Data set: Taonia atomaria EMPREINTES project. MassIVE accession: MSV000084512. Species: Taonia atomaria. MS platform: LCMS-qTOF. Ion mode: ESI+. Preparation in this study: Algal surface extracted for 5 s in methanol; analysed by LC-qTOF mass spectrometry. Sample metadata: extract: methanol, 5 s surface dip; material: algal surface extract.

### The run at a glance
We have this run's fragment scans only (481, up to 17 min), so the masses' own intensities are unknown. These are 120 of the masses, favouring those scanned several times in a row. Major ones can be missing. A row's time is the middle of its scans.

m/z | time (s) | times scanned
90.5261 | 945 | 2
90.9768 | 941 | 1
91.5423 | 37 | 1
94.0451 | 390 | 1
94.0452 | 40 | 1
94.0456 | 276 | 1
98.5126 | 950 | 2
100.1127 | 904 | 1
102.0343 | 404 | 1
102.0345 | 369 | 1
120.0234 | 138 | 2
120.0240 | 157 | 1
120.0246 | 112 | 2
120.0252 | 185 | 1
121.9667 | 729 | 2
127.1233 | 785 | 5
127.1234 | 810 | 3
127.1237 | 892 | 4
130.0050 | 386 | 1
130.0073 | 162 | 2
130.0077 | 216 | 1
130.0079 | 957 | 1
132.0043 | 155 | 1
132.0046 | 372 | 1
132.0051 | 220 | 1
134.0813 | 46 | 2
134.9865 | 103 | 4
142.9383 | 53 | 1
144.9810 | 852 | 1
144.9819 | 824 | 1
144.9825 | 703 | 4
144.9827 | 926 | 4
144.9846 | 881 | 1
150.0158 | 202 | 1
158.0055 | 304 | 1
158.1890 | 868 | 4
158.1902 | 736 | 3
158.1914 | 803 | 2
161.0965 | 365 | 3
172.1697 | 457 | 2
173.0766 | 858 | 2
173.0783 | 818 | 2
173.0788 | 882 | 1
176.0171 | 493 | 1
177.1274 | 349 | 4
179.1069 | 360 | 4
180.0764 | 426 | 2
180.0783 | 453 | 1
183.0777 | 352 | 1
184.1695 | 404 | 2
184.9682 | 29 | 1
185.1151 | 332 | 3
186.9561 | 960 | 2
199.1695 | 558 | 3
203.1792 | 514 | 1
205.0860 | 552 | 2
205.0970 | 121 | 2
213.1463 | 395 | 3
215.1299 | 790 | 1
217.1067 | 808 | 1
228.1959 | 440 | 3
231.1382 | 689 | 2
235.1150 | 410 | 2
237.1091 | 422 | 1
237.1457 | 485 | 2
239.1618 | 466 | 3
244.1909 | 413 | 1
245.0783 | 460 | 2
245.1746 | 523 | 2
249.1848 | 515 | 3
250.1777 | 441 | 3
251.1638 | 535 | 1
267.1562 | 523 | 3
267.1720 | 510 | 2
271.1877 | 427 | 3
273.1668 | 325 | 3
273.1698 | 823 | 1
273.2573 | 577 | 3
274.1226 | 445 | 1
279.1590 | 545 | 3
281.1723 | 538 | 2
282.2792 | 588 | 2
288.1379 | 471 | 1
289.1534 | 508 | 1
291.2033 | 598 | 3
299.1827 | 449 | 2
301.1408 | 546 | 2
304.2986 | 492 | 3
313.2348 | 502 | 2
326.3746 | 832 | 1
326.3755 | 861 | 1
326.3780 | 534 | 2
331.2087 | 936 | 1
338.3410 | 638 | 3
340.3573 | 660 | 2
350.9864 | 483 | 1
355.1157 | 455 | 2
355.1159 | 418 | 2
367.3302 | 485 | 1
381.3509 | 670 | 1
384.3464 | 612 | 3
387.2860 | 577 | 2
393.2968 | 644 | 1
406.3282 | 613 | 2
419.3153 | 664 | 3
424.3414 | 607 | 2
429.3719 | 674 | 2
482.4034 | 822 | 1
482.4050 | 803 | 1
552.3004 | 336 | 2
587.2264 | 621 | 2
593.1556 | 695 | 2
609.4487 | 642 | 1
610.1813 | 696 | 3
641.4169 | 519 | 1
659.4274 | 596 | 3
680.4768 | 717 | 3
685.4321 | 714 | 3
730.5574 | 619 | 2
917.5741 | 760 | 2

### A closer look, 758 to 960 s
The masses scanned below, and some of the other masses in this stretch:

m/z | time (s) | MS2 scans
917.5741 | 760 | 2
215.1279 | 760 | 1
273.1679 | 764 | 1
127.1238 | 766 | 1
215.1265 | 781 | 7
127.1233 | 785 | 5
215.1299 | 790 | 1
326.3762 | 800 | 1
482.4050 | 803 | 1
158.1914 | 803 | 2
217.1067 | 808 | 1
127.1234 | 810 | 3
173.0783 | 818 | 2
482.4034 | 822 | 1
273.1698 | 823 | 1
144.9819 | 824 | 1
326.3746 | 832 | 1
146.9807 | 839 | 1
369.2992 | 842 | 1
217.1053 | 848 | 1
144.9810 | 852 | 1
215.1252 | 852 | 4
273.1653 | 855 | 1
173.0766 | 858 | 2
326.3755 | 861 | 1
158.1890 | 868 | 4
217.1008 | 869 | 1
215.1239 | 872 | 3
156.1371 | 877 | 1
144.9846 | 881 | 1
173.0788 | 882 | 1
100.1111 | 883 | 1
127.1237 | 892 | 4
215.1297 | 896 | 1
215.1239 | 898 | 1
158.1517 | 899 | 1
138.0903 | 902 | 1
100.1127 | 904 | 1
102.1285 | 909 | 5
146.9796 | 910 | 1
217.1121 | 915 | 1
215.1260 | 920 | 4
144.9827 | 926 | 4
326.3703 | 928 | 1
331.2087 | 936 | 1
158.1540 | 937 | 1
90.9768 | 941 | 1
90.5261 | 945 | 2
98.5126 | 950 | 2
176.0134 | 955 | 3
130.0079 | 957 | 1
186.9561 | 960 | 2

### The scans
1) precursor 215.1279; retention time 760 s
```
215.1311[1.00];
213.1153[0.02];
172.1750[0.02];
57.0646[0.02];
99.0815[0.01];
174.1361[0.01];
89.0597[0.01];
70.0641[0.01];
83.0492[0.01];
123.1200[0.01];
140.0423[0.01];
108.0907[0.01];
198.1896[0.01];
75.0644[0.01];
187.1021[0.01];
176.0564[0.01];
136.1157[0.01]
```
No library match. Formula: undetermined. Low-mass fragments fit 99.0815 C6H11O+, 89.0597 C4H9O2+. Possible markers: 89.0597 (polyethylene glycol unit).

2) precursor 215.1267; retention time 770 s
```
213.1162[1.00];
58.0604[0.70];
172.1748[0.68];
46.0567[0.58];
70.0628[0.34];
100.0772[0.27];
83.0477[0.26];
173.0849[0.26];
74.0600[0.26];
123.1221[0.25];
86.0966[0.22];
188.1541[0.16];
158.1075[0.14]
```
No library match. Formula: undetermined. Low-mass fragments fit 86.0966 C5H12N+. Possible markers: 86.0966 (leucine or isoleucine immonium).

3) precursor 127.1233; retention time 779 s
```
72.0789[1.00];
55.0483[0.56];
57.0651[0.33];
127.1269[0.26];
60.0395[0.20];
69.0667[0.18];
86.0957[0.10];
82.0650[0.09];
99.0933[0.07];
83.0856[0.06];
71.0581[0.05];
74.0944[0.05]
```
Tentative composition C7H15N2+. A better scan would help confirm this. Some main peaks are unassigned, so the spectrum may be mixed.

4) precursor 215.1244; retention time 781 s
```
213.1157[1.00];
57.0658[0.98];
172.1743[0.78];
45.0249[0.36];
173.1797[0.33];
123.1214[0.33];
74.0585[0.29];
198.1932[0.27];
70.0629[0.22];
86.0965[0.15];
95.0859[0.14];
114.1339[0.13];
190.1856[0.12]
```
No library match. Formula: undetermined.

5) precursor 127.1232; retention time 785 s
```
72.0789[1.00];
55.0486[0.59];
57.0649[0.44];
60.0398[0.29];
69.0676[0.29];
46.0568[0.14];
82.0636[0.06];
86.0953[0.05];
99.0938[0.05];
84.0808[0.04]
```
Tentative composition C7H15N2+. A better scan would help confirm this. Some main peaks are unassigned, so the spectrum may be mixed.

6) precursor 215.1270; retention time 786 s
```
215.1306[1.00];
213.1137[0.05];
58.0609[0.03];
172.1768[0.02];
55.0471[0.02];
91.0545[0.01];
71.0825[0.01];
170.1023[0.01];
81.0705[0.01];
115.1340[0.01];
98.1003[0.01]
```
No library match. Formula: undetermined. Low-mass fragments fit 81.0705 C6H9+.

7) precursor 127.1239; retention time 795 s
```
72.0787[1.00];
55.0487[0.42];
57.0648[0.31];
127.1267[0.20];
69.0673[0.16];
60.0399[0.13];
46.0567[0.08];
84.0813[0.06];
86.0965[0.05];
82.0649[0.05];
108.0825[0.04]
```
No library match. Formula: undetermined. Low-mass fragments fit 86.0965 C5H12N+, 84.0813 C5H10N+.

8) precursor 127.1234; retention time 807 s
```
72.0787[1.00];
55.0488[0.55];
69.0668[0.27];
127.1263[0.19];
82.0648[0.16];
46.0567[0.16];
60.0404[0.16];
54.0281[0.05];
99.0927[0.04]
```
Tentative composition C7H15N2+. A better scan would help confirm this. Some main peaks are unassigned, so the spectrum may be mixed.

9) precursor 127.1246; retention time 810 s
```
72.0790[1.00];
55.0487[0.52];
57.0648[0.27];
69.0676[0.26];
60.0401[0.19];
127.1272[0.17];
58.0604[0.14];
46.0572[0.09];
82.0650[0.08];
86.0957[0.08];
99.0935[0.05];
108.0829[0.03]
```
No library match. Formula: undetermined. Low-mass fragments fit 82.0650 C5H8N+.

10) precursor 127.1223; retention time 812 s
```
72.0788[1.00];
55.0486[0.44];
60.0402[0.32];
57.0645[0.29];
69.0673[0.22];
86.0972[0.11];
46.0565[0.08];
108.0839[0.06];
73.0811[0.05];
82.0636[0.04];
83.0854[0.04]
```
Tentative composition C7H15N2+. A better scan would help confirm this. Some main peaks are unassigned, so the spectrum may be mixed.

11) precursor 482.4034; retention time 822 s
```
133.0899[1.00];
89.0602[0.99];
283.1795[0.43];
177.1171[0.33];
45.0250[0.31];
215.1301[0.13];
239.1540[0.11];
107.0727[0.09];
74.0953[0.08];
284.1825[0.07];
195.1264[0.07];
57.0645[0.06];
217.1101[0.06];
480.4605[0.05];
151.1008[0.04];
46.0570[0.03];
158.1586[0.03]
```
Tentative composition C25H56NO7+. A better scan would help confirm this.

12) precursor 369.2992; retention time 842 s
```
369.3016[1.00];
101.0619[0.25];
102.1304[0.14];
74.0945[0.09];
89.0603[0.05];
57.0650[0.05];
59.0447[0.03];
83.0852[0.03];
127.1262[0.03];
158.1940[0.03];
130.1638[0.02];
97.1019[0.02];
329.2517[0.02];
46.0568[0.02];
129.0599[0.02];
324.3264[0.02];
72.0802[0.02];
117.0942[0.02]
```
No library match. Formula: undetermined. Low-mass fragments fit 97.1019 C7H13+, 89.0603 C4H9O2+, 83.0852 C6H11+, 72.0802 C4H10N+. Possible markers: 89.0603 (polyethylene glycol unit).

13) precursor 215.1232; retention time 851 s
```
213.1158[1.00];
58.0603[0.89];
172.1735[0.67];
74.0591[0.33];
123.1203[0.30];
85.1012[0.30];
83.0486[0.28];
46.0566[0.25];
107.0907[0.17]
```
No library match. Formula: undetermined. Low-mass fragments fit 85.1012 C6H13+.

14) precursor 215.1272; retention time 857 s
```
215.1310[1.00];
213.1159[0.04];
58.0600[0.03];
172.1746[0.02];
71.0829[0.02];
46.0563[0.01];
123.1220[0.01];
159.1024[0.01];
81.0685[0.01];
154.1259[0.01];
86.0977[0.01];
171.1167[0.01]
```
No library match. Formula: undetermined. Low-mass fragments fit 86.0977 C5H12N+.

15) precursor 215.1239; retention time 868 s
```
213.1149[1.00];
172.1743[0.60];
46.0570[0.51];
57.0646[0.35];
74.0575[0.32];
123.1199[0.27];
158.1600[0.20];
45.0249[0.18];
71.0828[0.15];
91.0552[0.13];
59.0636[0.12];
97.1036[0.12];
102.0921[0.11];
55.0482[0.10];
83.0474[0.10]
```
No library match. Formula: undetermined. Low-mass fragments fit 102.0921 C5H12NO+.

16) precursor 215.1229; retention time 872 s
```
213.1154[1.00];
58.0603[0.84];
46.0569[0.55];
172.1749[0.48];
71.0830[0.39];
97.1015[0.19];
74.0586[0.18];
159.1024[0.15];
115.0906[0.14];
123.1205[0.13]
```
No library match. Formula: undetermined. Low-mass fragments fit 97.1015 C7H13+.

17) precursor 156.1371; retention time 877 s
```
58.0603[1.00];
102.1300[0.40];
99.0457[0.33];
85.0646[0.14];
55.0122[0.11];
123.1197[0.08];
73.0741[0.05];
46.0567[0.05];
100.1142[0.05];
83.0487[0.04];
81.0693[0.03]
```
Tentative composition C9H18NO+. Some main peaks are unassigned, so the spectrum may be mixed.

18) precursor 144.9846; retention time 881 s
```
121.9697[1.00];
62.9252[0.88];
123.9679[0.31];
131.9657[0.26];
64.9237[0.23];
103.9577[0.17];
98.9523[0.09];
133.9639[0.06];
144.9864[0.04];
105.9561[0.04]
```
Likely inorganic or metal-containing ion.

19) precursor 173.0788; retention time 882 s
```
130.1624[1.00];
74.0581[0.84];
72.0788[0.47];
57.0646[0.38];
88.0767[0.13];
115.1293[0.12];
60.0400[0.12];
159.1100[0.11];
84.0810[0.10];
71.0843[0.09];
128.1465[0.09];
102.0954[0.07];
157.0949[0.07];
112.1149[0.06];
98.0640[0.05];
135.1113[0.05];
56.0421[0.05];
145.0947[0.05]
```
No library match. Formula: undetermined. Low-mass fragments fit 71.0843 C5H11+.

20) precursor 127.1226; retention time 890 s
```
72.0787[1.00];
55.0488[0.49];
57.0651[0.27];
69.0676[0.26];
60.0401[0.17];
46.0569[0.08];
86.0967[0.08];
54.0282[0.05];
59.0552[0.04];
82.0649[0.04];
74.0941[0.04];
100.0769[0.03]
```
Tentative composition C7H15N2+. A better scan would help confirm this. Some main peaks are unassigned, so the spectrum may be mixed.

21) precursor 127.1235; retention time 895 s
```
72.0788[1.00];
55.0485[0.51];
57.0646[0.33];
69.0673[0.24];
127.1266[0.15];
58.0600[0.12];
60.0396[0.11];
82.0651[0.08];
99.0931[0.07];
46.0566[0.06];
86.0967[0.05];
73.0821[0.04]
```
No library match. Formula: undetermined. Low-mass fragments fit 86.0967 C5H12N+, 82.0651 C5H8N+.

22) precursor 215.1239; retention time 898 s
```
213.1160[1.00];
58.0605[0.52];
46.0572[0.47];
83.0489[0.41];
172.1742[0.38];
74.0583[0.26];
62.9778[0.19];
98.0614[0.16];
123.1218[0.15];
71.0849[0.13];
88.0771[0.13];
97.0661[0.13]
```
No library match. Formula: undetermined. Low-mass fragments fit 97.0661 C6H9O+, 71.0849 C5H11+.

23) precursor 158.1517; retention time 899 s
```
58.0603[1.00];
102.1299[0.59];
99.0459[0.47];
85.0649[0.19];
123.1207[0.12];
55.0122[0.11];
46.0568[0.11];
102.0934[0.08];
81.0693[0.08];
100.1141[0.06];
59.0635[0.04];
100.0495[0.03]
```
Ion formula C9H20NO+; adduct and structure open. Some main peaks are unassigned, so the spectrum may be mixed.

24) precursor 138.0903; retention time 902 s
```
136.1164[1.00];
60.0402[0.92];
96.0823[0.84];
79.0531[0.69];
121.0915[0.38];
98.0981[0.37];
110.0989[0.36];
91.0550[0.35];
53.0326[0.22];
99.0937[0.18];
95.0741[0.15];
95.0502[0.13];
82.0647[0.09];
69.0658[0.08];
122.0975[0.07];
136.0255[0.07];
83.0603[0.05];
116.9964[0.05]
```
Likely formula C8H11NO ([M+H]+, ion C8H12NO+).

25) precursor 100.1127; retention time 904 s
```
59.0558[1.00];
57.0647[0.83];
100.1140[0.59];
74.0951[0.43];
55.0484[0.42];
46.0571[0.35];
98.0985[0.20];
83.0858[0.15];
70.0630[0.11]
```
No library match. Formula: undetermined. Losses from the precursor: NH3 to 83.0858. Low-mass fragments fit 83.0858 C6H11+.

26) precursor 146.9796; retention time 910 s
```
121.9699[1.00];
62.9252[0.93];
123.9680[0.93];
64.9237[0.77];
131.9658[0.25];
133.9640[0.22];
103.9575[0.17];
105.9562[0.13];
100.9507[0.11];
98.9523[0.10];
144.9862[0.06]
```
Likely inorganic or metal-containing ion.

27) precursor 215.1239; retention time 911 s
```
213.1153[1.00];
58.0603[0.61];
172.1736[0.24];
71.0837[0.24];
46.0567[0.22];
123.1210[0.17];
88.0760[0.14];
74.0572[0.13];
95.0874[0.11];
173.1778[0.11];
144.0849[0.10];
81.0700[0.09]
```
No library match. Formula: undetermined.

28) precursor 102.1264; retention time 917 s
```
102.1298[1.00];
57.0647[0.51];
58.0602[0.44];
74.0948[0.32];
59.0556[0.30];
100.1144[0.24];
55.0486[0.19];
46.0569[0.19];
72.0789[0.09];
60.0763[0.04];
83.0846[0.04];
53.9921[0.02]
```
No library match. Formula: undetermined. Losses from the precursor: C2H4 to 74.0948.

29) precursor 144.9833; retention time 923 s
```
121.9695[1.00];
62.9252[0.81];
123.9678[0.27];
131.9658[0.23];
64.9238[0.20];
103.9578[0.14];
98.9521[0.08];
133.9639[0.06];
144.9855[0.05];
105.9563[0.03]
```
Likely inorganic or metal-containing ion.

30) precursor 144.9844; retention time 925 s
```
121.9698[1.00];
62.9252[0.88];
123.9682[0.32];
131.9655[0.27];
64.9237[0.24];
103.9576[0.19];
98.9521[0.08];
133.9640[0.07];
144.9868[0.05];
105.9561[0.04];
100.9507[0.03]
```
Likely inorganic or metal-containing ion.

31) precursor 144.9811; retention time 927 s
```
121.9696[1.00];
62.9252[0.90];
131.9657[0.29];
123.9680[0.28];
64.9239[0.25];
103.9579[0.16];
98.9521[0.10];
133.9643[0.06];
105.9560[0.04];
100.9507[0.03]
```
Likely inorganic or metal-containing ion.

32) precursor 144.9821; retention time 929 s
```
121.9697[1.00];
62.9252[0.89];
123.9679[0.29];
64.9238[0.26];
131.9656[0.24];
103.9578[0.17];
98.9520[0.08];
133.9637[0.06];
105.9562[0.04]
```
Likely inorganic or metal-containing ion.

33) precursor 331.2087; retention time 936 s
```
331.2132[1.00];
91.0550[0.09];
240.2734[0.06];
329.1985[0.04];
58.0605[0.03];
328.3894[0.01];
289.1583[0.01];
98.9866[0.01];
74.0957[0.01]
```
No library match. Formula: undetermined. Low-mass fragments fit 91.0550 C7H7+, 74.0957 C4H12N+. Possible markers: 91.0550 (benzyl or tropylium).

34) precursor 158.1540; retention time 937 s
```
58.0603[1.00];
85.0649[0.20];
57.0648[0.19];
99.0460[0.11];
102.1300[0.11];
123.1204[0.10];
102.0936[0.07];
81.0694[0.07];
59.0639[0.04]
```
Ion formula C9H20NO+; adduct and structure open. Some main peaks are unassigned, so the spectrum may be mixed.

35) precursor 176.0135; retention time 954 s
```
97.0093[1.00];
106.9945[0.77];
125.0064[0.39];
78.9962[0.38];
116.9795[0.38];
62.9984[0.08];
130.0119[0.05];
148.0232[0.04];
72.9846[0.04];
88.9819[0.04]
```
Likely calcium adduct ion: CaC8H8O2+.

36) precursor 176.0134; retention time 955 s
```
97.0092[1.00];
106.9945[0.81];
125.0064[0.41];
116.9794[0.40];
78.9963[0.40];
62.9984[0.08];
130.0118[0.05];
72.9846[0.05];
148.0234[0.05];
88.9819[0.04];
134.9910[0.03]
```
Likely calcium adduct ion: CaC8H8O2+.

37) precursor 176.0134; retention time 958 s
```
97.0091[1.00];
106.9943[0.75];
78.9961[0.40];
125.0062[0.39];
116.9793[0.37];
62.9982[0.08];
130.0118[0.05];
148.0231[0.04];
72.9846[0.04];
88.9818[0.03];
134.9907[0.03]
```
Likely calcium adduct ion: CaC8H8O2+.

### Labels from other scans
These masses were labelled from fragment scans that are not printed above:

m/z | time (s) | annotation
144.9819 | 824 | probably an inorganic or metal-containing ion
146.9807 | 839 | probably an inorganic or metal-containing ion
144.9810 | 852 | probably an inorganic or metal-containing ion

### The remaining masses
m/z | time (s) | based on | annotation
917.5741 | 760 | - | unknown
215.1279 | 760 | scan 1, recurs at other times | unknown (perhaps background, or a peak's tail)
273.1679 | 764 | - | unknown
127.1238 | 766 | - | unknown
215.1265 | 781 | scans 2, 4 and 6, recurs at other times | unknown (perhaps background, or a peak's tail)
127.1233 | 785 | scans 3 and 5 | tentatively C7H15N2+ (the spectrum may be mixed)
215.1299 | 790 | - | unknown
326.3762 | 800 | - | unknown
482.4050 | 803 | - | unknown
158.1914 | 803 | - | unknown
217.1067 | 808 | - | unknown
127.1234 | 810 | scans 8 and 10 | tentatively C7H15N2+ (the spectrum may be mixed)
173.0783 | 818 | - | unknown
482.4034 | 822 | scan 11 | tentatively C25H56NO7+
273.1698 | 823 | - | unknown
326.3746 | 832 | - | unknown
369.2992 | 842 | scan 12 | unknown
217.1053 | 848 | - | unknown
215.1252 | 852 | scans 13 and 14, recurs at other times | unknown (perhaps background, or a peak's tail)
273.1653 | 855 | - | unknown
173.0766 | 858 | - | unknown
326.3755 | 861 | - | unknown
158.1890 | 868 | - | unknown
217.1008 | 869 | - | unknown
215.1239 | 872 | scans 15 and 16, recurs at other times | unknown (perhaps background, or a peak's tail)
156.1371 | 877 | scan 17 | tentatively C9H18NO+ (the spectrum may be mixed)
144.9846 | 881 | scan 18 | probably an inorganic or metal-containing ion
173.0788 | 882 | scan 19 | unknown
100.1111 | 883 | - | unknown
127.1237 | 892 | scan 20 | tentatively C7H15N2+ (the spectrum may be mixed)
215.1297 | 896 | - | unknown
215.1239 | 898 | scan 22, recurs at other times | unknown (perhaps background, or a peak's tail)
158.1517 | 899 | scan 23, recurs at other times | probably C9H20NO+ (the spectrum may be mixed) (perhaps background, or a peak's tail)
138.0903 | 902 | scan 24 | probably C8H11NO [M+H]+
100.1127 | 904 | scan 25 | unknown
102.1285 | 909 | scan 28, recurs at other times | unknown (perhaps background, or a peak's tail)
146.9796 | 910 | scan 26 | probably an inorganic or metal-containing ion
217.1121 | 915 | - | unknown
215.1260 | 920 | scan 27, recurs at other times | unknown (perhaps background, or a peak's tail)
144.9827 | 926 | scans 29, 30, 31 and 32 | probably an inorganic or metal-containing ion
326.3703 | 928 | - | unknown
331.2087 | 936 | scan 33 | unknown
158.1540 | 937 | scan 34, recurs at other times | probably C9H20NO+ (the spectrum may be mixed) (perhaps background, or a peak's tail)
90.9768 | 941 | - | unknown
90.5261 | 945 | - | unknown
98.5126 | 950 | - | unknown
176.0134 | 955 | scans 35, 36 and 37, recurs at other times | probably a calcium adduct ion (perhaps background, or a peak's tail)
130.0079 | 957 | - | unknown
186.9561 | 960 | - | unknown